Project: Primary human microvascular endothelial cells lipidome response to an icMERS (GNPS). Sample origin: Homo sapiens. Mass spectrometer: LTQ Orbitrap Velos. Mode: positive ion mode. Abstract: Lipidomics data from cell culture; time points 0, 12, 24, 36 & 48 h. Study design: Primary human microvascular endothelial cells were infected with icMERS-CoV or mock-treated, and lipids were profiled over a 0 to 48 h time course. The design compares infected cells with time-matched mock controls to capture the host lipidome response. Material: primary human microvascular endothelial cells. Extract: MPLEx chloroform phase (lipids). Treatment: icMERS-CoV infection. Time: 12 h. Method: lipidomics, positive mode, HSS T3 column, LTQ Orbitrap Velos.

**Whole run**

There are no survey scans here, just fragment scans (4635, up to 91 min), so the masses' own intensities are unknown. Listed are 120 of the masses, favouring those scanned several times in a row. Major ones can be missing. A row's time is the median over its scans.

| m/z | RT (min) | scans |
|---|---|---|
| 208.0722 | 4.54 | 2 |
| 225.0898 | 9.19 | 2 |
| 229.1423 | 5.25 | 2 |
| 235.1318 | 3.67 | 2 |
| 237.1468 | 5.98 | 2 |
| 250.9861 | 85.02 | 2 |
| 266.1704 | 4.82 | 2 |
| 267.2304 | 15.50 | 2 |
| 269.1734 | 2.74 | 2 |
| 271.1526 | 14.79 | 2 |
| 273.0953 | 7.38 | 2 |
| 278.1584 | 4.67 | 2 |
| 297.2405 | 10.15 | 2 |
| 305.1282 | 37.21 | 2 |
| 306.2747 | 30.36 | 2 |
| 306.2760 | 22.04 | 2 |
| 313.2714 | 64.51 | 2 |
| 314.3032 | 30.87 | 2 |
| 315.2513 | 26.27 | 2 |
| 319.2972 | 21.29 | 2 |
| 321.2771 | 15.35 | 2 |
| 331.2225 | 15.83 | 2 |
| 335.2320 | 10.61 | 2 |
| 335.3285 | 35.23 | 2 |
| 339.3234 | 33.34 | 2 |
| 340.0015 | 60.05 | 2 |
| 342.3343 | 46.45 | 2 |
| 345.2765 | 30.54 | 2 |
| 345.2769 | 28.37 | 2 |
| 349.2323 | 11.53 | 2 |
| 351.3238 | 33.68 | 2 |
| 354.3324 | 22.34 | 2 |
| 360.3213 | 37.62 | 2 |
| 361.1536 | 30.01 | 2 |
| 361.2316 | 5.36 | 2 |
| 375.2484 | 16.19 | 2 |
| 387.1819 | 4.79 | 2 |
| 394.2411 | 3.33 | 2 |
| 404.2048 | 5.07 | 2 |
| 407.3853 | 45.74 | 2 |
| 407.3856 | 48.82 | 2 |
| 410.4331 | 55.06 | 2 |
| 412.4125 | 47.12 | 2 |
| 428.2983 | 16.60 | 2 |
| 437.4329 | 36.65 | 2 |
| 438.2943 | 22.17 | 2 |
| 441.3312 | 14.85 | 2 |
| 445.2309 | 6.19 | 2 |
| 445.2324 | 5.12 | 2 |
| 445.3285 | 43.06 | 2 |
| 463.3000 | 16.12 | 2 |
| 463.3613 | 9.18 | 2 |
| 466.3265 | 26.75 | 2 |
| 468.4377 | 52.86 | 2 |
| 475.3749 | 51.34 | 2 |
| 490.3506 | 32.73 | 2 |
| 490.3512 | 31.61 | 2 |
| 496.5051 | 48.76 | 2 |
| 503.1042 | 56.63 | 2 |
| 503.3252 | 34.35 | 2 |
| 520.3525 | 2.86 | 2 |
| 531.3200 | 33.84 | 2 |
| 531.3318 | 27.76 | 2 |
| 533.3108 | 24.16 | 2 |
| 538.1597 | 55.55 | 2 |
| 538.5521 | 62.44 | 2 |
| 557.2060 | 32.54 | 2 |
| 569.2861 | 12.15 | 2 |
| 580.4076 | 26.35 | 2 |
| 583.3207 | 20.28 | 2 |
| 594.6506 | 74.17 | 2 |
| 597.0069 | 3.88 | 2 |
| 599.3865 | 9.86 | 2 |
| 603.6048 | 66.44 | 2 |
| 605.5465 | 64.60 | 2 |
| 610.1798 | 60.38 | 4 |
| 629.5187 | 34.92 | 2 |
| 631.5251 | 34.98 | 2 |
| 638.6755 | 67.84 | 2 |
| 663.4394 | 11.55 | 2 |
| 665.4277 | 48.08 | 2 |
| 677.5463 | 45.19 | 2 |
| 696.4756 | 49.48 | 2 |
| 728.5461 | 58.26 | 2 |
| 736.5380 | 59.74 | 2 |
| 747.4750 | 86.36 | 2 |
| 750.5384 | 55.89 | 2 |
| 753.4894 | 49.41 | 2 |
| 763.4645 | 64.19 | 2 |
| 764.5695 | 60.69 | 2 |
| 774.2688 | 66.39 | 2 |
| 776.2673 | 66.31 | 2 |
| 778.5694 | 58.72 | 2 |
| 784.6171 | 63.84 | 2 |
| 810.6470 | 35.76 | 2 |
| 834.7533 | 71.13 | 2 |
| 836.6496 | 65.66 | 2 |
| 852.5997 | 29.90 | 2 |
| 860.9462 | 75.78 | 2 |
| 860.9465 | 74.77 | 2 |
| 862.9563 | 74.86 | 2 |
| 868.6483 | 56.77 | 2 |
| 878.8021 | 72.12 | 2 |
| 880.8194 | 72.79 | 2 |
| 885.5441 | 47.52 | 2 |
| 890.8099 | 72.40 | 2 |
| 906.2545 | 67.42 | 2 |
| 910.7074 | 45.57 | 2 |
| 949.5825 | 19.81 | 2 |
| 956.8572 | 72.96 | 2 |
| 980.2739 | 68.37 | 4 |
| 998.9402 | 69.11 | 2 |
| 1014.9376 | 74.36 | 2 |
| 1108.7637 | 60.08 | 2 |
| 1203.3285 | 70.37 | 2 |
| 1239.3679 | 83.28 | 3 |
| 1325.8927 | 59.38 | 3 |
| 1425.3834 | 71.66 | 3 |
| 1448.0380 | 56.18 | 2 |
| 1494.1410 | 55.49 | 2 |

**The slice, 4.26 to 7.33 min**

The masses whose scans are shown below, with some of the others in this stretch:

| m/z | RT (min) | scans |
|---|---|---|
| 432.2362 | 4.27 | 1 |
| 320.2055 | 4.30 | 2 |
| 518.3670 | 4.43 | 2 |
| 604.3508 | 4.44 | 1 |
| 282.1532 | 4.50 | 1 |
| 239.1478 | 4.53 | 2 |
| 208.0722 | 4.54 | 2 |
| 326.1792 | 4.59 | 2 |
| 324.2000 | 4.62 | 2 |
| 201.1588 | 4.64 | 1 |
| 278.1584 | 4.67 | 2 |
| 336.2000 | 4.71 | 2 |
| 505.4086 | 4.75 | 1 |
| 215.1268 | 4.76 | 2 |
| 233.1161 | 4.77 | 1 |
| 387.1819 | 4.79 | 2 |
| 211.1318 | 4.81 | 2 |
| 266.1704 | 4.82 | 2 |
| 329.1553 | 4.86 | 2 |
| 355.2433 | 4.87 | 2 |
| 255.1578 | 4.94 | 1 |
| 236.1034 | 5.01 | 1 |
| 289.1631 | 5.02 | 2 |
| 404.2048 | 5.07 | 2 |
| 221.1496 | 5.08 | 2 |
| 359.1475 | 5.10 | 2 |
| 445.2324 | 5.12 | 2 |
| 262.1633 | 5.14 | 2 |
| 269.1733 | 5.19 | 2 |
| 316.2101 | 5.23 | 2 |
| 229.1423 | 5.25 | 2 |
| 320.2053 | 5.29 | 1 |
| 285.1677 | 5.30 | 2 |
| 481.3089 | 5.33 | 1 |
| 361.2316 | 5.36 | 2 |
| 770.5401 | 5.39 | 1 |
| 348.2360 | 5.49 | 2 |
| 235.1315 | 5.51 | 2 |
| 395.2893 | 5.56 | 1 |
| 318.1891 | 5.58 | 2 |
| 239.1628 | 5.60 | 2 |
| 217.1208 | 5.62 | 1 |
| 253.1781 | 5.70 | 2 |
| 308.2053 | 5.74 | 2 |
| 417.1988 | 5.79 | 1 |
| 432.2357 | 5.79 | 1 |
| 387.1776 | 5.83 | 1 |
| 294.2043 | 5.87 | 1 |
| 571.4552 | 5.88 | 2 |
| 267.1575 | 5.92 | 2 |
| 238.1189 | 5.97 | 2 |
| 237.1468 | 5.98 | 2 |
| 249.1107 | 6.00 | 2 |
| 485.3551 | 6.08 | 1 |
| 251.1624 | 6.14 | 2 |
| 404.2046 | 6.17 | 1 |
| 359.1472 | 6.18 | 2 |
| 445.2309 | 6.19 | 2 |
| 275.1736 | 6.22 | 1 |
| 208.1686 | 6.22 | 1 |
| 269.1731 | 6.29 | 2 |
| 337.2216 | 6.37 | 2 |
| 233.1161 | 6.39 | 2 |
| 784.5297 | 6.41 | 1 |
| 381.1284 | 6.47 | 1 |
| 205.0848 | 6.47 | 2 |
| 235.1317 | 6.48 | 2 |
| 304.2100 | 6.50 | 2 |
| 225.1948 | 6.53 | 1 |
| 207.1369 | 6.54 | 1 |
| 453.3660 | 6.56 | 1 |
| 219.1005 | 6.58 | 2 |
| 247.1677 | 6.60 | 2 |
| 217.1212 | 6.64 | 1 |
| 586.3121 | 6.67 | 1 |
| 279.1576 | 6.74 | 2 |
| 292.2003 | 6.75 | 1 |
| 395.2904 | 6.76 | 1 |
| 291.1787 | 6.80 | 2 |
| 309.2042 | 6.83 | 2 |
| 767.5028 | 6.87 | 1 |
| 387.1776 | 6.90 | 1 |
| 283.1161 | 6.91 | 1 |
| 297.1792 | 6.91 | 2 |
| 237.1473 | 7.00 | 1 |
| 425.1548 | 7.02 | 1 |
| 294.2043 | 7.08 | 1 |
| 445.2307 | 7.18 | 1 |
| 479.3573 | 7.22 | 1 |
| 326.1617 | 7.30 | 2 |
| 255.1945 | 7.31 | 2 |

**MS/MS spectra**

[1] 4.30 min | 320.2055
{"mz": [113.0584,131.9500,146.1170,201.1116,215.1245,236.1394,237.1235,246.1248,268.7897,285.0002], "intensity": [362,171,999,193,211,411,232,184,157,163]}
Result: Fragments with one fitting formula: 146.1170 C7H16NO2+.

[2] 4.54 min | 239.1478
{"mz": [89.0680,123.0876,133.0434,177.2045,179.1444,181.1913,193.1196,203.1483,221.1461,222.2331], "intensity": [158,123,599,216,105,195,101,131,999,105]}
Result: Ion formula probably C10H23O6+. This scan alone may not settle the call. Some main peaks are unassigned, so the spectrum may be mixed.

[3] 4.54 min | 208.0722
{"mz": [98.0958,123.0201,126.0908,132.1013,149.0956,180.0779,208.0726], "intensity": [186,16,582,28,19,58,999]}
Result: Losses from the precursor: CO to 180.0779. Fragments with one fitting formula: 126.0908 C7H12NO+, 98.0958 C6H12N+. Tentative formulas, best first: C7H15NO4P+, score 0.49.

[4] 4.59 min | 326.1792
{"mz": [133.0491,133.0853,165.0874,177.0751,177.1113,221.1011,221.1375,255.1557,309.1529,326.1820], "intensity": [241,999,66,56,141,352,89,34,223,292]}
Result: [M+NH4]+ of C13H24O8; a weak lead is 1,3,6,9,12,15,18-heptaoxacycloicosan-2-one, O=C1OCCOCCOCCOCCOCCOCCO1 or something close to it. Confidence 0.51.
Assigned peaks: 326.1820 precursor; 309.1529 C13H25O8+ (NH3 lost); 221.1375 C10H21O5+; 221.1011 C9H17O6+; 177.1113 C8H17O4+; 177.0751 C7H13O5+; 133.0853 C6H13O3+; 133.0491 C5H9O4+
Ranked candidates for C13H24O8 [M+NH4]+: 1,3,6,9,12,15,18-heptaoxacycloicosan-2-one, O=C1OCCOCCOCCOCCOCCOCCO1: 0.41; 1,4,7,10,13,16-hexaoxacyclooctadecane-2-carboxylic acid, O=C(O)C1COCCOCCOCCOCCOCCO1: 0.05; other: 0.54

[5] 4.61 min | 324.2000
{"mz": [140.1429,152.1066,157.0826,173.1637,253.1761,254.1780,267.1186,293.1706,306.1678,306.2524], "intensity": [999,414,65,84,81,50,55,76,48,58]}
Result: Fragments with one fitting formula: 152.1066 C9H14NO+, 140.1429 C9H18N+. Tentative formulas, best first: C14H30NO7+, score 0.41.

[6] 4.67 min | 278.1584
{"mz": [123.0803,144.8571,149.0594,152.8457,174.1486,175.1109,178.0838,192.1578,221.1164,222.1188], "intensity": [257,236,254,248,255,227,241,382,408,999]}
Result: Losses from the precursor: C3H2O3 to 192.1578. Fragments with one fitting formula: 174.1486 C9H20NO2+, 123.0803 C8H11O+.

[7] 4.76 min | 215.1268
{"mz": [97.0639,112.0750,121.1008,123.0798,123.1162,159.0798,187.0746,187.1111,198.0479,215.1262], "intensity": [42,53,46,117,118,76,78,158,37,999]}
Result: Ion formula probably C11H19O4+. This spectrum alone may not be enough to confirm it.

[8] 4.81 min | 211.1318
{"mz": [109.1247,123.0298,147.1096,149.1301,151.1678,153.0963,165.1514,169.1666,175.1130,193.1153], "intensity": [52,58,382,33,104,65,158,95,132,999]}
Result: Ion C12H19O3+, likely [M+H]+ of C12H18O3; structure open. Some main peaks are unassigned, so the spectrum may be mixed.

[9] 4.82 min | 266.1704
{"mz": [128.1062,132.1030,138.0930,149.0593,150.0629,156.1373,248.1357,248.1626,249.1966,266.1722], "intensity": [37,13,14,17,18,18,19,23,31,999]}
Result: Ion formula probably C13H25NNaO3+. This ion alone may not settle the call.

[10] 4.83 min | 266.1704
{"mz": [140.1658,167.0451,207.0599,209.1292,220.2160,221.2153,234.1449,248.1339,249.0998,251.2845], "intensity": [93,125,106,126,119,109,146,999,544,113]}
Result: Ion formula probably C13H25NNaO3+. This ion alone may not settle the call. Some main peaks are unassigned, so the spectrum may be mixed.

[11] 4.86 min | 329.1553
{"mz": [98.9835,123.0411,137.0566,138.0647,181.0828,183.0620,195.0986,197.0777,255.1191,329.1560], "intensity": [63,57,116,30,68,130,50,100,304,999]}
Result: Tentative formulas, best first: C14H26NaO7+, score 0.14.

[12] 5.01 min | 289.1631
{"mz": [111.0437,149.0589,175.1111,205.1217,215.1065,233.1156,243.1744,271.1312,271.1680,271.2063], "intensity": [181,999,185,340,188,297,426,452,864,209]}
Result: Ion formula probably C14H25O6+. This ion alone may not settle the call.

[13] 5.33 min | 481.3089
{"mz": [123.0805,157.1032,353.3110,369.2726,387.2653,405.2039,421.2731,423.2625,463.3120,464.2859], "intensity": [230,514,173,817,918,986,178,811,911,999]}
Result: Fragments with one fitting formula: 123.0805 C8H11O+.

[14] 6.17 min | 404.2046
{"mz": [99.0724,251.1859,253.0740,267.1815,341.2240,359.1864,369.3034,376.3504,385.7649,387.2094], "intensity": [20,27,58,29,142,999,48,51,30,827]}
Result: The ion is C22H30NO6+. This scan alone may not settle the call.

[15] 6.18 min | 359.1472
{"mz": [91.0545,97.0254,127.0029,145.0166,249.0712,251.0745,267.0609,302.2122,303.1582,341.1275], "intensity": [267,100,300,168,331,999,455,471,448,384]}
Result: The ion is C20H23O6+. This scan alone may not settle the call. Some main peaks are unassigned, so the spectrum may be mixed.

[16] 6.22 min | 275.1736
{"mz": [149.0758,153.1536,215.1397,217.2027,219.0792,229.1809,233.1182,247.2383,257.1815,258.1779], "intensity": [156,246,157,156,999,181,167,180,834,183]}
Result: Ion formula probably C16H23N2O2+. This ion alone may not settle the call.

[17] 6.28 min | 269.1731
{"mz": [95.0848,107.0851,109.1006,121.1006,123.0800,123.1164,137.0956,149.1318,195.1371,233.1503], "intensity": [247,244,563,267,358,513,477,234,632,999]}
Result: Ion C15H25O4+, likely [M+H]+ of C15H24O4; structure open. Confidence 0.71.
Assigned peaks: 195.1371 C12H19O2+ (C3H6O2 lost); 149.1318 C11H17+; 137.0956 C9H13O+; 123.1164 C9H15+; 123.0800 C8H11O+; 121.1006 C9H13+; 109.1006 C8H13+; 107.0851 C8H11+; 95.0848 C7H11+

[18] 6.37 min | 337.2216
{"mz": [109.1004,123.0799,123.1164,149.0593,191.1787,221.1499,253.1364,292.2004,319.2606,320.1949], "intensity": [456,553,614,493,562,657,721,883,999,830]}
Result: Losses from the precursor: NH3 to 320.1949, CH3NO to 292.2004. Fragments with one fitting formula: 123.1164 C9H15+, 123.0799 C8H11O+, 109.1004 C8H13+.

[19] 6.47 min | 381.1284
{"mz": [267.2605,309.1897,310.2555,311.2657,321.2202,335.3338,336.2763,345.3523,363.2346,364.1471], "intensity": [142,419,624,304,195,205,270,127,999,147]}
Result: Ion formula probably C20H22NaO6+.

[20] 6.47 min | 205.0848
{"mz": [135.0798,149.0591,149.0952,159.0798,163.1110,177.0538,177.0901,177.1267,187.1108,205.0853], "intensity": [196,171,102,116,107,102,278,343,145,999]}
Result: Ion formula probably C12H13O3+. Confidence 0.71.
Assigned peaks: 205.0853 precursor; 177.0901 C11H13O2+ (CO lost); 177.0538 C10H9O3+ (C2H4 lost); 159.0798 C11H11O+ (CH2O2 lost); 149.0952 C10H13O+ (C2O2 lost); 149.0591 C9H9O2+ (C3H4O lost); 135.0798 C9H11O+ (C3H2O2 lost)

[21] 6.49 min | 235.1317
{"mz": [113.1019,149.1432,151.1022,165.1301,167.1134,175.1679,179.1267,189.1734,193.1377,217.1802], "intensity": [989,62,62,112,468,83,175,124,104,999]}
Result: The ion is C14H19O3+. This scan alone may not settle the call. Some main peaks are unassigned, so the spectrum may be mixed.

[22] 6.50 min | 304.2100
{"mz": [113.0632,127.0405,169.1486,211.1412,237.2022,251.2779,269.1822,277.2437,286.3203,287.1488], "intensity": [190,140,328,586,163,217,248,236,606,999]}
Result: Ion formula probably C15H30NO5+. This scan alone may not settle the call. Some main peaks are unassigned, so the spectrum may be mixed.

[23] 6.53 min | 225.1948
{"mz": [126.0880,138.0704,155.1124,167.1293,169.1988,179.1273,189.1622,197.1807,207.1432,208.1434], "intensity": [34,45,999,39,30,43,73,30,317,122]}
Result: Ion formula probably C13H25N2O+. This scan alone may not settle the call. Some main peaks are unassigned, so the spectrum may be mixed.

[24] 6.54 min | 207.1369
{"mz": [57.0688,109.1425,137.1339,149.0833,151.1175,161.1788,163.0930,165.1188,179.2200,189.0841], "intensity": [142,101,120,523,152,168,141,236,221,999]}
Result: The ion is C13H19O2+. This scan alone may not settle the call. Some main peaks are unassigned, so the spectrum may be mixed.

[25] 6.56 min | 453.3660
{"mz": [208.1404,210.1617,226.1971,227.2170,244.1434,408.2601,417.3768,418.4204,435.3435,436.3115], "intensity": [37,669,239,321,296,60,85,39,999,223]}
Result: Ion formula probably C26H49N2O4+. This scan alone may not settle the call. Some main peaks are unassigned, so the spectrum may be mixed.

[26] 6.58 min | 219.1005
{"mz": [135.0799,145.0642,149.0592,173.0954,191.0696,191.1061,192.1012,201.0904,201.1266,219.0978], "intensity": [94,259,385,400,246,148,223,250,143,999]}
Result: The ion is C13H15O3+. Confidence 1.00.
Assigned peaks: 201.0904 C13H13O2+ (H2O lost); 191.1061 C12H15O2+ (CO lost); 191.0696 C11H11O3+ (C2H4 lost); 173.0954 C12H13O+ (CH2O2 lost); 149.0592 C9H9O2+ (C4H6O lost); 145.0642 C10H9O+ (C3H6O2 lost); 135.0799 C9H11O+ (C4H4O2 lost)

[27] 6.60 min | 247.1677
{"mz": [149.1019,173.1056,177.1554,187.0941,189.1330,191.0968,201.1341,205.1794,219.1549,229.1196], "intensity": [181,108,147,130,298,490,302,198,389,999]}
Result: The ion is C16H23O2+. This scan alone may not settle the call. Some main peaks are unassigned, so the spectrum may be mixed.

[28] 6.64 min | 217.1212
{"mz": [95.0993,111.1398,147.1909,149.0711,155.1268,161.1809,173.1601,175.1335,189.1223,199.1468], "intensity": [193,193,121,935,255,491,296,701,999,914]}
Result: The ion is C14H17O2+. This scan alone may not settle the call. Some main peaks are unassigned, so the spectrum may be mixed.

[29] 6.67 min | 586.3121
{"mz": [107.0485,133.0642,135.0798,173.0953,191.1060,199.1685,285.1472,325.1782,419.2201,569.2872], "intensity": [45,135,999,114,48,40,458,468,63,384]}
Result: [M+NH4]+ of C36H40O6; a weak lead is CC(C)(c1ccc(O)cc1)c1ccc(OCC(O)COc2ccc(C(C)(C)c3ccc(OCC4CO4)cc3)cc2)cc1 or something close to it. Confidence 0.50.
Assigned peaks: 569.2872 C36H41O6+ (NH3 lost); 419.2201 C27H31O4+; 325.1782 C21H25O3+; 285.1472 C18H21O3+; 199.1685 C12H23O2+; 191.1060 C12H15O2+; 173.0953 C12H13O+; 135.0798 C9H11O+; 133.0642 C9H9O+; 107.0485 C7H7O+
Ranked candidates for C36H40O6 [M+NH4]+: CC(C)(c1ccc(O)cc1)c1ccc(OCC(O)COc2ccc(C(C)(C)c3ccc(OCC4CO4)cc3)cc2)cc1: 0.39; CC1(C)c2ccc(cc2)OCC(O)COc2ccc(cc2)C(C)(C)c2ccc(cc2)OCC(O)COc2ccc1cc2: 0.32; other: 0.29

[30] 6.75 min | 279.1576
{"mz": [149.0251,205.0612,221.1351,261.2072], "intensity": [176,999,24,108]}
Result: The ion is C16H23O4+. This scan alone may not settle the call. Some main peaks are unassigned, so the spectrum may be mixed.

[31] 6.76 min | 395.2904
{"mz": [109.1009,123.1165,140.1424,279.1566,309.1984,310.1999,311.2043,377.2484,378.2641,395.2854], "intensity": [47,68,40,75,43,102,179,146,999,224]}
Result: Losses from the precursor: NH3 to 378.2641. Fragments with one fitting formula: 123.1165 C9H15+.

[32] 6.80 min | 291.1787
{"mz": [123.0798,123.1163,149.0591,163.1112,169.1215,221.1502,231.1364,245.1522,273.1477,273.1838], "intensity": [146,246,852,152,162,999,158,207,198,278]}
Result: Fragments with one fitting formula: 169.1215 C10H17O2+, 163.1112 C11H15O+, 123.1163 C9H15+, 123.0798 C8H11O+.

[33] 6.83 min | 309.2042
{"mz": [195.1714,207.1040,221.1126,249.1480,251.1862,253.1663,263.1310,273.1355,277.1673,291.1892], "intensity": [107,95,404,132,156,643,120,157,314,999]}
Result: Ion formula probably C18H29O4+. Some main peaks are unassigned, so the spectrum may be mixed.

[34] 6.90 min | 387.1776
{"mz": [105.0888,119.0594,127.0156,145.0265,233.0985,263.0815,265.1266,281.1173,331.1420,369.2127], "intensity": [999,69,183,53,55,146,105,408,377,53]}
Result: Ion formula probably C22H27O6+. This scan alone may not settle the call. Some main peaks are unassigned, so the spectrum may be mixed.

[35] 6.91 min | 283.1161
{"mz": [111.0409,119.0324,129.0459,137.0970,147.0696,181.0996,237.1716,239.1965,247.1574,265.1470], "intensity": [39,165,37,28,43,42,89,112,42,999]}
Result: The ion is C14H19O6+. This scan alone may not settle the call. Some main peaks are unassigned, so the spectrum may be mixed.

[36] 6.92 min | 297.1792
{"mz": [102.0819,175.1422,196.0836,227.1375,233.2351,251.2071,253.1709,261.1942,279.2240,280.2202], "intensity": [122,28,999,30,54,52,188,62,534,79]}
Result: Ion C15H25N2O4+, likely [M+H]+ of C15H24N2O4; structure open. This scan alone may not settle the call. Confidence 0.71.
Assigned peaks: 196.0836 C9H12N2O3+•

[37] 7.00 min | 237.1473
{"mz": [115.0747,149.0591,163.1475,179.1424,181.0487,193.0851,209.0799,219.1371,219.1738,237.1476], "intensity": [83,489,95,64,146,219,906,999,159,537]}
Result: Ion C14H21O3+, likely [M+H]+ of C14H20O3; structure open. Confidence 0.91.
Assigned peaks: 237.1476 precursor; 219.1371 C14H19O2+ (H2O lost); 193.0851 C11H13O3+ (C3H8 lost); 179.1424 C12H19O+ (C2H2O2 lost); 163.1475 C12H19+ (C2H2O3 lost); 149.0591 C9H9O2+ (C5H12O lost); 115.0747 C6H11O2+

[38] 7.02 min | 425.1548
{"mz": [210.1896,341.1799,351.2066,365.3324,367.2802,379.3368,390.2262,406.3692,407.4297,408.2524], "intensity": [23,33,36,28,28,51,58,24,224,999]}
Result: Ion formula probably C22H26NaO7+. This ion alone may not settle the call. Some main peaks are unassigned, so the spectrum may be mixed.

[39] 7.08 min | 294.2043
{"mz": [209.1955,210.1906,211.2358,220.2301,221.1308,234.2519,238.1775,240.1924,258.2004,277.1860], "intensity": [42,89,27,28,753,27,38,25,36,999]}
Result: The ion is C17H28NO3+. This scan alone may not settle the call. Some main peaks are unassigned, so the spectrum may be mixed.

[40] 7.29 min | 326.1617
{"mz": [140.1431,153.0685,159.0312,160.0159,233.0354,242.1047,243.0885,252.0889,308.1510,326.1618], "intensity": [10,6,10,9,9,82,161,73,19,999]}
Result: Likely metal adduct ion. Confidence 0.62.

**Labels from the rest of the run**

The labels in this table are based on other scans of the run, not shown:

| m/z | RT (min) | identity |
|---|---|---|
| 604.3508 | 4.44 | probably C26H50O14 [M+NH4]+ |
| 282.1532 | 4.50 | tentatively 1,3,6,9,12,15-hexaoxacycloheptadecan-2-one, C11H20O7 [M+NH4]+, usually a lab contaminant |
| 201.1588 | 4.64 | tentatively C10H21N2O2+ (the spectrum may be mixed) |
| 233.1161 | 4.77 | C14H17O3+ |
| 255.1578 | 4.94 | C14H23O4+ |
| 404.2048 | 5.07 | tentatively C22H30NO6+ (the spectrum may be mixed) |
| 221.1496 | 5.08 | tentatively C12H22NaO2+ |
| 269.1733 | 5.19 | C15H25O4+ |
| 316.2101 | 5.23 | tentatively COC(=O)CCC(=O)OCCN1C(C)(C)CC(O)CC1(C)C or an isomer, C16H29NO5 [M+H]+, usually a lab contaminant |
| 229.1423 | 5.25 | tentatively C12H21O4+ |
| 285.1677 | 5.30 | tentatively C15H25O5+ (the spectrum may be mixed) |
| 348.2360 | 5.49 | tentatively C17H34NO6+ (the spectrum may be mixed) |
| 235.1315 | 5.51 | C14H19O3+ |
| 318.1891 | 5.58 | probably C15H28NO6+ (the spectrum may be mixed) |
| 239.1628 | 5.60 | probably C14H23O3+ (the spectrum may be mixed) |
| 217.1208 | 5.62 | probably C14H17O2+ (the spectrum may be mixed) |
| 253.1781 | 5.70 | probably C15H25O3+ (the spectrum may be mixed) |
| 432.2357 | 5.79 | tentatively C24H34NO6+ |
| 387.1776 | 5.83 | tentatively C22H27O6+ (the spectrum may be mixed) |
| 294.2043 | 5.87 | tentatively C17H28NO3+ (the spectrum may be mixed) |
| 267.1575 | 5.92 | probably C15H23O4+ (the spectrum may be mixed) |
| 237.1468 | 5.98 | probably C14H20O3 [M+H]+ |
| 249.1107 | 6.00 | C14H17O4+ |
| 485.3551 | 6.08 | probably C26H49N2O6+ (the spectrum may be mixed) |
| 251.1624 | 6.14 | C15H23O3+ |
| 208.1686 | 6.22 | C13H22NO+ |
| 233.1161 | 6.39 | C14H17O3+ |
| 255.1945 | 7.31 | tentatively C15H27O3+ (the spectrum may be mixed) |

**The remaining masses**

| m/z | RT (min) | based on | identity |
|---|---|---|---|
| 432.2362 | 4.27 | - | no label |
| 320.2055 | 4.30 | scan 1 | no label |
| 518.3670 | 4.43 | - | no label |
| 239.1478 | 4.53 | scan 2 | tentatively C10H23O6+ (the spectrum may be mixed) |
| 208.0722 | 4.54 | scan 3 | no label |
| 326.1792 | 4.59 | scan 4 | tentatively 1,3,6,9,12,15,18-heptaoxacycloicosan-2-one or an isomer, C13H24O8 [M+NH4]+, usually a lab contaminant |
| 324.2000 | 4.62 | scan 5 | no label |
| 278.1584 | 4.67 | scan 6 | no label |
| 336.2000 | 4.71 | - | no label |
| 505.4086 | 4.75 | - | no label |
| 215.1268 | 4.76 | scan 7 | tentatively C11H19O4+ |
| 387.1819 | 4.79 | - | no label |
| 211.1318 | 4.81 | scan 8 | probably C12H18O3 [M+H]+ (the spectrum may be mixed) |
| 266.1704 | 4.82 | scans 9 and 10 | tentatively C13H25NNaO3+ |
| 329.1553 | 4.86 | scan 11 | no label |
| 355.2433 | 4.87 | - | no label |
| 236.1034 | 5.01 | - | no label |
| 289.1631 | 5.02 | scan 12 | tentatively C14H25O6+ |
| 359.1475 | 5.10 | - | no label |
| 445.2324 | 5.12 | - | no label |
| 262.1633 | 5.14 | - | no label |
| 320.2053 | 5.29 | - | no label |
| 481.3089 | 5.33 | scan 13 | no label |
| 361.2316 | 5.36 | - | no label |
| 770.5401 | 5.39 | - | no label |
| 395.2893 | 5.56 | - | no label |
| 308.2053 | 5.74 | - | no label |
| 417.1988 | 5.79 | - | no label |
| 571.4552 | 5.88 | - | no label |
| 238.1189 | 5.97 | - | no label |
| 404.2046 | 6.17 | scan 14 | probably C22H30NO6+ |
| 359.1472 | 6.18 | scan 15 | probably C20H23O6+ (the spectrum may be mixed) |
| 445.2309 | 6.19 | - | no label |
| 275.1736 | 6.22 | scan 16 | tentatively C16H23N2O2+ |
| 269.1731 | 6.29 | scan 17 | probably C15H24O4 [M+H]+ |
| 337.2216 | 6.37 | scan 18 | no label |
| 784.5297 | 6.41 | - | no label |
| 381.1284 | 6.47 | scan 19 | tentatively C20H22NaO6+ |
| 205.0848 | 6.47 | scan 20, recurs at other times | tentatively C12H13O3+ (perhaps background, or a peak's tail) |
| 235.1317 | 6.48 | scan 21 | probably C14H19O3+ (the spectrum may be mixed) |
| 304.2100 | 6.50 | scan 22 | tentatively C15H30NO5+ (the spectrum may be mixed) |
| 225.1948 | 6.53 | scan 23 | tentatively C13H25N2O+ (the spectrum may be mixed) |
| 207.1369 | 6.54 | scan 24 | probably C13H19O2+ (the spectrum may be mixed) |
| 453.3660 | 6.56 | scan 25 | tentatively C26H49N2O4+ (the spectrum may be mixed) |
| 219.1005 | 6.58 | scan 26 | C13H15O3+ |
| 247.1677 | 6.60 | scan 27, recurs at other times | probably C16H23O2+ (the spectrum may be mixed) (perhaps background, or a peak's tail) |
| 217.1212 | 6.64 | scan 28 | probably C14H17O2+ (the spectrum may be mixed) |
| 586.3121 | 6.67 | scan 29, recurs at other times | tentatively CC(C)(c1ccc(O)cc1)c1ccc(OCC(O)COc2ccc(C(C)(C)c3ccc(OCC4CO4)cc3)cc2)cc1 or an isomer, C36H40O6 [M+NH4]+, usually a lab contaminant (perhaps background, or a peak's tail) |
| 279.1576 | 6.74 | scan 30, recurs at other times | probably C16H23O4+ (the spectrum may be mixed) (perhaps background, or a peak's tail) |
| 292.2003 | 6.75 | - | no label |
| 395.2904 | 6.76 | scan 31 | no label |
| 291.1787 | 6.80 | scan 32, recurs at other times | no label (perhaps background, or a peak's tail) |
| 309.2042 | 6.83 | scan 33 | tentatively C18H29O4+ (the spectrum may be mixed) |
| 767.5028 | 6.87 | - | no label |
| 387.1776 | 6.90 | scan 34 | tentatively C22H27O6+ (the spectrum may be mixed) |
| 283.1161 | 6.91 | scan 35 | probably C14H19O6+ (the spectrum may be mixed) |
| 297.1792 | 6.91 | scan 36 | probably C15H24N2O4 [M+H]+ |
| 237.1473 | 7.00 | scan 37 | probably C14H20O3 [M+H]+ |
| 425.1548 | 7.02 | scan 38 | tentatively C22H26NaO7+ (the spectrum may be mixed) |
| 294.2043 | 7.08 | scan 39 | probably C17H28NO3+ (the spectrum may be mixed) |
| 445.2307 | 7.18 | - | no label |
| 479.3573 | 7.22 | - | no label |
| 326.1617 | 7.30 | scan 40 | probably a metal adduct ion |